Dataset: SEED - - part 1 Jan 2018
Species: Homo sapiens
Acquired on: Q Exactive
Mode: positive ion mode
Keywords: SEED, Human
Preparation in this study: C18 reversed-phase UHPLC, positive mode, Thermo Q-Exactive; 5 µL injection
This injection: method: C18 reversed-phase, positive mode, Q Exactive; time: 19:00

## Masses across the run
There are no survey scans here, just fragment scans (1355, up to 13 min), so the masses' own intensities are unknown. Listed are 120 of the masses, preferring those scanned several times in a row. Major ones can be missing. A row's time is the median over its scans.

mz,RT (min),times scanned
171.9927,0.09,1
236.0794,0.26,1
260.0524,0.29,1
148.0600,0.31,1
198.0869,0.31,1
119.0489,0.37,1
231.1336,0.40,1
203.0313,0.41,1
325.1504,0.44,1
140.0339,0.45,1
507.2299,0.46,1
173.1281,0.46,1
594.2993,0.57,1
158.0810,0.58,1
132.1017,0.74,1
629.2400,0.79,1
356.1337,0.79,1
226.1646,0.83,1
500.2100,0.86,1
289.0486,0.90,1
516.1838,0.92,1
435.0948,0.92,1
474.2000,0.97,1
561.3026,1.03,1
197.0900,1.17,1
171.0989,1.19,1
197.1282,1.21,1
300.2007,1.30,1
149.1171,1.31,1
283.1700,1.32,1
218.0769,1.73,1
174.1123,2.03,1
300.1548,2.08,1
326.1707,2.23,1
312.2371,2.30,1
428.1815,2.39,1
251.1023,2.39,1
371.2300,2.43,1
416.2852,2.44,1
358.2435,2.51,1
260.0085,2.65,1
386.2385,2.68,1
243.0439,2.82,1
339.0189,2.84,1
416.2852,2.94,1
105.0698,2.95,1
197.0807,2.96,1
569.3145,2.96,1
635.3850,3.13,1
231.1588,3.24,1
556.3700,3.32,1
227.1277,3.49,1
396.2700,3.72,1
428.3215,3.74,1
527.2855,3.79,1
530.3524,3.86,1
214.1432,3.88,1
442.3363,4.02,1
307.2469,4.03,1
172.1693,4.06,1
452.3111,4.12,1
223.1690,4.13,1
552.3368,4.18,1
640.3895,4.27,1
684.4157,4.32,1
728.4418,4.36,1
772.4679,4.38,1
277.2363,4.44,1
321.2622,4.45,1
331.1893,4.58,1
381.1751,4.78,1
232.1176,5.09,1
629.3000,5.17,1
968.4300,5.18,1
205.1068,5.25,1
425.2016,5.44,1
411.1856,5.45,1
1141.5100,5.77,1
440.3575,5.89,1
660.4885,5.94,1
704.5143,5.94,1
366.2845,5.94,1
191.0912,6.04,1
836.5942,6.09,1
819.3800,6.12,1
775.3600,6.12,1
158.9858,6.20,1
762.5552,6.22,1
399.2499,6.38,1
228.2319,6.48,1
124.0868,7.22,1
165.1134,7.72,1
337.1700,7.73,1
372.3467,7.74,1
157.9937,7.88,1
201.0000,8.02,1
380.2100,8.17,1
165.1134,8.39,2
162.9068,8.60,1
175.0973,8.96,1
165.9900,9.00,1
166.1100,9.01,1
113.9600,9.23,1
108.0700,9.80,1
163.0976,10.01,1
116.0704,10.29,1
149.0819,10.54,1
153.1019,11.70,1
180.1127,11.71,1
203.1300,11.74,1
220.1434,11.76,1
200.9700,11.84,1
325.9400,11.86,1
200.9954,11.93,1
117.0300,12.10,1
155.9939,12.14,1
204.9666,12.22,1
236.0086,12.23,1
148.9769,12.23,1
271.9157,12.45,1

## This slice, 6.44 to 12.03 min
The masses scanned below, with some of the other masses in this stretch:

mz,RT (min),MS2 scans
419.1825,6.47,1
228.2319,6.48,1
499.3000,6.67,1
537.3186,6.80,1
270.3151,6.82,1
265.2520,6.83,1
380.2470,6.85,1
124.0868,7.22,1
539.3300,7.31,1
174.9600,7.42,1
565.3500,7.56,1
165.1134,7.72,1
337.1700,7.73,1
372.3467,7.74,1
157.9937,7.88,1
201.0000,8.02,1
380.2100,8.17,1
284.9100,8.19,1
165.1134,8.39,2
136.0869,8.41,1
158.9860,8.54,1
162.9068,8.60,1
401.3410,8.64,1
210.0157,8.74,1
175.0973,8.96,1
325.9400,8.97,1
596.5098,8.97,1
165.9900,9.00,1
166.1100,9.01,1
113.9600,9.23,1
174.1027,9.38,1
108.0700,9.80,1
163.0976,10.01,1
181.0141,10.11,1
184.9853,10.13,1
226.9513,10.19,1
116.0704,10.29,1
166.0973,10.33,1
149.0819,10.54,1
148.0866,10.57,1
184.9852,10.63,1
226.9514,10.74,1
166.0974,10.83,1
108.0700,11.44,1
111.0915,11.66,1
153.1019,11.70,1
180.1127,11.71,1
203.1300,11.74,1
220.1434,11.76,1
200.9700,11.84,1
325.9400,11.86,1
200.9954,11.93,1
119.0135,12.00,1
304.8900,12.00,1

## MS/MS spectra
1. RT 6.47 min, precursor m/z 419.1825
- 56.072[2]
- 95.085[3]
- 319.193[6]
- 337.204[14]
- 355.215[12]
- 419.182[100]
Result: The ion is C24H28NaO5+. Another ion of the same compound would help confirm this.

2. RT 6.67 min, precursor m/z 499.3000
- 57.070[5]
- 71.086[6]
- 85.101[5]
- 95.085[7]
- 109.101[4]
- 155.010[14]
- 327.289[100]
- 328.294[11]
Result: Tentatively the lipid LPG 17:0 (C23H47O9P, [M+H]+). Estimated probability 0.94.
Annotated peaks:
- 327.289: C20H39O3+ loss of C3H9O6P
- 155.010: C3H8O5P+
- 109.101: C8H13+
- 95.085: C7H11+
- 85.101: C6H13+
- 71.086: C5H11+
- 57.070: C4H9+

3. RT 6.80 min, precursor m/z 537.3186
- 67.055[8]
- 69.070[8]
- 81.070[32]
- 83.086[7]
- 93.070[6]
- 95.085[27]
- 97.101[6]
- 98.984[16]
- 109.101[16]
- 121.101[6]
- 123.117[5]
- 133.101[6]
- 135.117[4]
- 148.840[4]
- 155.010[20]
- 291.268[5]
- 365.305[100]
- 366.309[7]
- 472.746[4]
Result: Tentatively the lipid LPG 20:2 (C26H49O9P, [M+H]+). Estimated probability 0.52.
Annotated peaks:
- 365.305: C23H41O3+ loss of C3H9O6P
- 291.268: C20H35O+
- 155.010: C3H8O5P+
- 135.117: C10H15+
- 133.101: C10H13+
- 123.117: C9H15+
- 121.101: C9H13+
- 109.101: C8H13+
- 98.984: H4O4P+
- 97.101: C7H13+
- 95.085: C7H11+
- 93.070: C7H9+
- 83.086: C6H11+
- 81.070: C6H9+
- 69.070: C5H9+
- 67.055: C5H7+

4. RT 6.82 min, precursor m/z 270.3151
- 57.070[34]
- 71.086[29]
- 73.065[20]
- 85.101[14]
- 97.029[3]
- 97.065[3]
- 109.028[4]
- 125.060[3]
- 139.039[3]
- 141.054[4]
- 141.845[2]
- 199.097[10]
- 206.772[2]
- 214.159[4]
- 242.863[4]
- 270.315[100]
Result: The ion is C18H40N+. A better scan would help confirm this. Estimated probability 0.97.
Annotated peaks:
- 270.315: C18H40N+ precursor
- 85.101: C6H13+ loss of C12H27N
- 71.086: C5H11+ loss of C13H29N
- 57.070: C4H9+

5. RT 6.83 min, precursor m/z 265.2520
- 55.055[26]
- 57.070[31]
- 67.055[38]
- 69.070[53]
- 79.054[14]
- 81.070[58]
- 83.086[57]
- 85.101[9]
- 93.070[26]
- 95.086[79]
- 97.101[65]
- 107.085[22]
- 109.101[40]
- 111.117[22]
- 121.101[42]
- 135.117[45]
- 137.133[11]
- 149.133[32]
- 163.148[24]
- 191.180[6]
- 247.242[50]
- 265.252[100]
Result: FA 18:1, C18H34O2, [M+H-H2O]+ (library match).
Annotated peaks:
- 265.252: C18H33O+ precursor
- 247.242: C18H31+ loss of H2O
- 191.180: C14H23+ loss of C4H10O
- 163.148: C12H19+ loss of C6H14O
- 149.133: C11H17+ loss of C7H16O
- 137.133: C10H17+ loss of C8H16O
- 135.117: C10H15+ loss of C8H18O
- 121.101: C9H13+ loss of C9H20O
- 111.117: C8H15+ loss of C10H18O
- 109.101: C8H13+ loss of C10H20O
- 107.085: C8H11+ loss of C10H22O
- 97.101: C7H13+ loss of C11H20O
- 95.086: C7H11+ loss of C11H22O
- 93.070: C7H9+ loss of C11H24O
- 85.101: C6H13+ loss of C12H20O
- 83.086: C6H11+ loss of C12H22O
- 81.070: C6H9+ loss of C12H24O
- 79.054: C6H7+ loss of C12H26O
- 69.070: C5H9+ loss of C13H24O
- 67.055: C5H7+ loss of C13H26O
- 57.070: C4H9+
- 55.055: C4H7+

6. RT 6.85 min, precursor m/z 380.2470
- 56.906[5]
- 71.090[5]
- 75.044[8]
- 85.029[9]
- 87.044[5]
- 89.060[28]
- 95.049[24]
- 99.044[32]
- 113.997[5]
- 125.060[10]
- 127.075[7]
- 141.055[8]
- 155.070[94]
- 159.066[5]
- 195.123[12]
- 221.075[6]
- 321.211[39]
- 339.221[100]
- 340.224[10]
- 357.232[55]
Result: By mass alone: 155.070 C8H11O3+, 141.055 C7H9O3+, 127.075 C7H11O2+, 125.060 C7H9O2+, 99.044 C5H7O2+, 95.049 C6H7O+, 89.060 C4H9O2+, 87.044 C4H7O2+, 85.029 C4H5O2+, 75.044 C3H7O2+.

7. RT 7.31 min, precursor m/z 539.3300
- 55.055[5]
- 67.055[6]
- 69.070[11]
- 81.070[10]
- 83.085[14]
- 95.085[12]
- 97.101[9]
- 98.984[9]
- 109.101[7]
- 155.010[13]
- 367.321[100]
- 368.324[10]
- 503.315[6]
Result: Tentatively the lipid LPG 20:1 (C26H51O9P, [M+H]+). Estimated probability 0.67.
Annotated peaks:
- 503.315: C26H48O7P+ loss of 2 H2O
- 367.321: C23H43O3+ loss of C3H9O6P
- 155.010: C3H8O5P+
- 109.101: C8H13+
- 98.984: H4O4P+
- 97.101: C7H13+
- 95.085: C7H11+
- 83.085: C6H11+
- 81.070: C6H9+
- 69.070: C5H9+
- 67.055: C5H7+
- 55.055: C4H7+

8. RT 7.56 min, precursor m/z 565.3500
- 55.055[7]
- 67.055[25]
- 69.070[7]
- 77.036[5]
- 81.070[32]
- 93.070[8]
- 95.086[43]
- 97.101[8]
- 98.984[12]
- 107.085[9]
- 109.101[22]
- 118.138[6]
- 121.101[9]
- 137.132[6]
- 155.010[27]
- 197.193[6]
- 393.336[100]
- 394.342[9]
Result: Tentatively the lipid LPG 22:2 (C28H53O9P, [M+H]+). Estimated probability 0.52.
Annotated peaks:
- 393.336: C25H45O3+ loss of C3H9O6P
- 155.010: C3H8O5P+
- 137.132: C10H17+
- 121.101: C9H13+
- 109.101: C8H13+
- 107.085: C8H11+
- 98.984: H4O4P+
- 97.101: C7H13+
- 95.086: C7H11+
- 93.070: C7H9+
- 81.070: C6H9+
- 69.070: C5H9+
- 67.055: C5H7+
- 55.055: C4H7+

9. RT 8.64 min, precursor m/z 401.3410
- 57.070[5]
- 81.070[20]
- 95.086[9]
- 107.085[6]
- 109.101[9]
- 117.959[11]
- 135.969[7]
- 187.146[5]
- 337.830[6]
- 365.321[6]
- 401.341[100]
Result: The ion is C27H45O2+. Estimated probability 0.91.
Ranked candidates for C27H44O2 [M+H]+:
- CC(C)CCCC(C)C1CCC2C3C(C=O)=C4CC(O)CCC4(C)C3CCC12C: 20%
- CC(C)CCCC(C)C1CCC2C3C=CC45OC4C(O)CCC5(C)C3CCC12C: 12%
- CC(C)CCCC(C)C1CCC2C3CCC4CC(=O)OC=CC4(C)C3CCC12C: 8%
- CC(C)CCCC(C)C1CCC2C3CCC4CC(=O)CCC4(C)C3C(=O)CC12C: 7%
- CC(C)CCCC(C)C1CCC2C3CCC4C(=O)C(=O)CCC4(C)C3CCC12C: 5%
- something else: 48%
Annotated peaks:
- 401.341: C27H45O2+ precursor
- 365.321: C27H41+ loss of 2 H2O
- 109.101: C8H13+
- 107.085: C8H11+
- 95.086: C7H11+
- 81.070: C6H9+
- 57.070: C4H9+

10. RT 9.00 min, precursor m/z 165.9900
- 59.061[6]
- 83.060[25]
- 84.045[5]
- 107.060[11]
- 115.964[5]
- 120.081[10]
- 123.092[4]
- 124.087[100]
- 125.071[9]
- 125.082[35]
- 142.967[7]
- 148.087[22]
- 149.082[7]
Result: No annotation.

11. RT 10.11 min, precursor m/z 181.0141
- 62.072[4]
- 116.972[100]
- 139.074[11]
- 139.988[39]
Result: Likely inorganic or metal-containing ion. A better scan would help confirm this. Estimated probability 0.78.

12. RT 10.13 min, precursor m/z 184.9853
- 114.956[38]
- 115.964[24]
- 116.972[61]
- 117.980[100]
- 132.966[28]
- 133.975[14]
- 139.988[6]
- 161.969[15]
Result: Likely inorganic or metal-containing ion. Estimated probability 0.80.

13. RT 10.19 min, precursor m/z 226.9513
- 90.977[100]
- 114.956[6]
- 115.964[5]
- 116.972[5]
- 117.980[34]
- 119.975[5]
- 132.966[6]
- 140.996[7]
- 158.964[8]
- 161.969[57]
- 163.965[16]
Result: Likely salt cluster ion. Estimated probability 0.80.

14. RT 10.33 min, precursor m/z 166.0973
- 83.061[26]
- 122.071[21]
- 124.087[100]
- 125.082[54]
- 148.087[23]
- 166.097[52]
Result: Ion C8H12N3O+, likely [M+H]+ of C8H11N3O; structure open. Estimated probability 0.87.
Ranked candidates for C8H11N3O [M+H]+:
- N-(2,5-dimethylpyrimidin-4-yl)acetamide, CC(=O)Nc1nc(C)ncc1C (in silico): 9%
- CC(=O)Nc1cnc(C)nc1C (in silico): 4%
- CC(=O)Nc1nc(C)cnc1C (in silico): 4%
- something else: 83%
Annotated peaks:
- 166.097: C8H12N3O+ precursor
- 148.087: C8H10N3+ loss of H2O
- 124.087: C6H10N3+ loss of C2H2O
- 122.071: C6H8N3+ loss of C2H4O
- 83.061: C4H7N2+ loss of C4H5NO

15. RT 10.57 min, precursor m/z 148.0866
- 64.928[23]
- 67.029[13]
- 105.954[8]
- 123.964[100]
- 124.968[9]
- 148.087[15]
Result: Best ion formula, uncertain: C8H10N3+. Much of the strong signal is not assigned to this ion.

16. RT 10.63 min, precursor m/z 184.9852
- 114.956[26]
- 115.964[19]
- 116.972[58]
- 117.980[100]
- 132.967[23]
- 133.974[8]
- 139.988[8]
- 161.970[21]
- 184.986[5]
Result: Likely inorganic or metal-containing ion. Estimated probability 0.80.

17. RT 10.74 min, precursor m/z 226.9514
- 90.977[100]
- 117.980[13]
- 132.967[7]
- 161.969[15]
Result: Likely salt cluster ion. Estimated probability 0.80.

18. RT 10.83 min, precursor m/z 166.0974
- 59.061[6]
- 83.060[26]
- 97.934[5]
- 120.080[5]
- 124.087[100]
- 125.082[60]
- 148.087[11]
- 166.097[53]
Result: Ion C8H12N3O+, likely [M+H]+ of C8H11N3O; structure open. Estimated probability 0.87.
Ranked candidates for C8H11N3O [M+H]+:
- N-(2,5-dimethylpyrimidin-4-yl)acetamide, CC(=O)Nc1nc(C)ncc1C (in silico): 9%
- CC(=O)Nc1cnc(C)nc1C (in silico): 4%
- CC(=O)Nc1nc(C)cnc1C (in silico): 4%
- something else: 83%
Annotated peaks:
- 166.097: C8H12N3O+ precursor
- 148.087: C8H10N3+ loss of H2O
- 124.087: C6H10N3+ loss of C2H2O
- 83.060: C4H7N2+ loss of C4H5NO
- 59.061: C2H7N2+ loss of C6H5NO

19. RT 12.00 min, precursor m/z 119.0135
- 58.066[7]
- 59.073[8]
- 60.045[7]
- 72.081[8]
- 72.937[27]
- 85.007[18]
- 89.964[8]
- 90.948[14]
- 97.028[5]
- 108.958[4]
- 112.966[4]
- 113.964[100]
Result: Not annotated.

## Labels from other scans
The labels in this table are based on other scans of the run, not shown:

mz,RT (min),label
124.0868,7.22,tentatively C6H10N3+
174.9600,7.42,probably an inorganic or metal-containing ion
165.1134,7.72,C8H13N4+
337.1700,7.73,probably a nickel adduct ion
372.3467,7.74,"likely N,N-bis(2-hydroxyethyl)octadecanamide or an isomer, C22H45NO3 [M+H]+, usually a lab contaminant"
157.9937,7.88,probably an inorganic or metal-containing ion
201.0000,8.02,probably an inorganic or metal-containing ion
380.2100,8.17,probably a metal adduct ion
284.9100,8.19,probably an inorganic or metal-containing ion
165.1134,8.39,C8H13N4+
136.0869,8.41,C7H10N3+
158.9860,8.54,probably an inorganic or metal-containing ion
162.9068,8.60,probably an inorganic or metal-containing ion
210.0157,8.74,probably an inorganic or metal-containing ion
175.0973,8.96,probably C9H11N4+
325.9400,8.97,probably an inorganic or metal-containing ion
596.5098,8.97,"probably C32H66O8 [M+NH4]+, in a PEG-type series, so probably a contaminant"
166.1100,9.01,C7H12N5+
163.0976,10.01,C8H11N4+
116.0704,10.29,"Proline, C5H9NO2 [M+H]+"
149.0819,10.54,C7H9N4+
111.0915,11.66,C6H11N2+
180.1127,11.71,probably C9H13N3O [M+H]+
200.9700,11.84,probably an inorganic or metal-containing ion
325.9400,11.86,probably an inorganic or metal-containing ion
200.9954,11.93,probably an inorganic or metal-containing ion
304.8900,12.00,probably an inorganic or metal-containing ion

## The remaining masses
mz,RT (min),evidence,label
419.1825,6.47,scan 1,probably C24H28NaO5+
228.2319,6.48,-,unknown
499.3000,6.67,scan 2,"tentatively LPG 17:0, C23H47O9P [M+H]+"
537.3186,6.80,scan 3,"tentatively LPG 20:2, C26H49O9P [M+H]+"
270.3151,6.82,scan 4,probably C18H40N+
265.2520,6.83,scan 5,"putatively FA 18:1, C18H34O2 [M+H-H2O]+"
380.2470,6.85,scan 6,unknown
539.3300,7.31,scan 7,"tentatively LPG 20:1, C26H51O9P [M+H]+"
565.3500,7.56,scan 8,"tentatively LPG 22:2, C28H53O9P [M+H]+"
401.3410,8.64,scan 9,C27H45O2+
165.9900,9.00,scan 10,unknown
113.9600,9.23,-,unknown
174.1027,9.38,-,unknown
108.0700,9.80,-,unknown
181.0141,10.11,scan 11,probably an inorganic or metal-containing ion
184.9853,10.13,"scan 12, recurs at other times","probably an inorganic or metal-containing ion (perhaps background, or a peak's tail)"
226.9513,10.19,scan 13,probably a salt cluster ion
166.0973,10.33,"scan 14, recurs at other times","probably C8H11N3O [M+H]+ (perhaps background, or a peak's tail)"
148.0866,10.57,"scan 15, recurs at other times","tentatively C8H10N3+ (the spectrum may be mixed) (perhaps background, or a peak's tail)"
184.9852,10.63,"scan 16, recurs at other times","probably an inorganic or metal-containing ion (perhaps background, or a peak's tail)"
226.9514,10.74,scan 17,probably a salt cluster ion
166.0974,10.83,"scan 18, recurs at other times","probably C8H11N3O [M+H]+ (perhaps background, or a peak's tail)"
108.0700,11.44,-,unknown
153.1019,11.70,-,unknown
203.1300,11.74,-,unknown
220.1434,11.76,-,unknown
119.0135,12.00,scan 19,unknown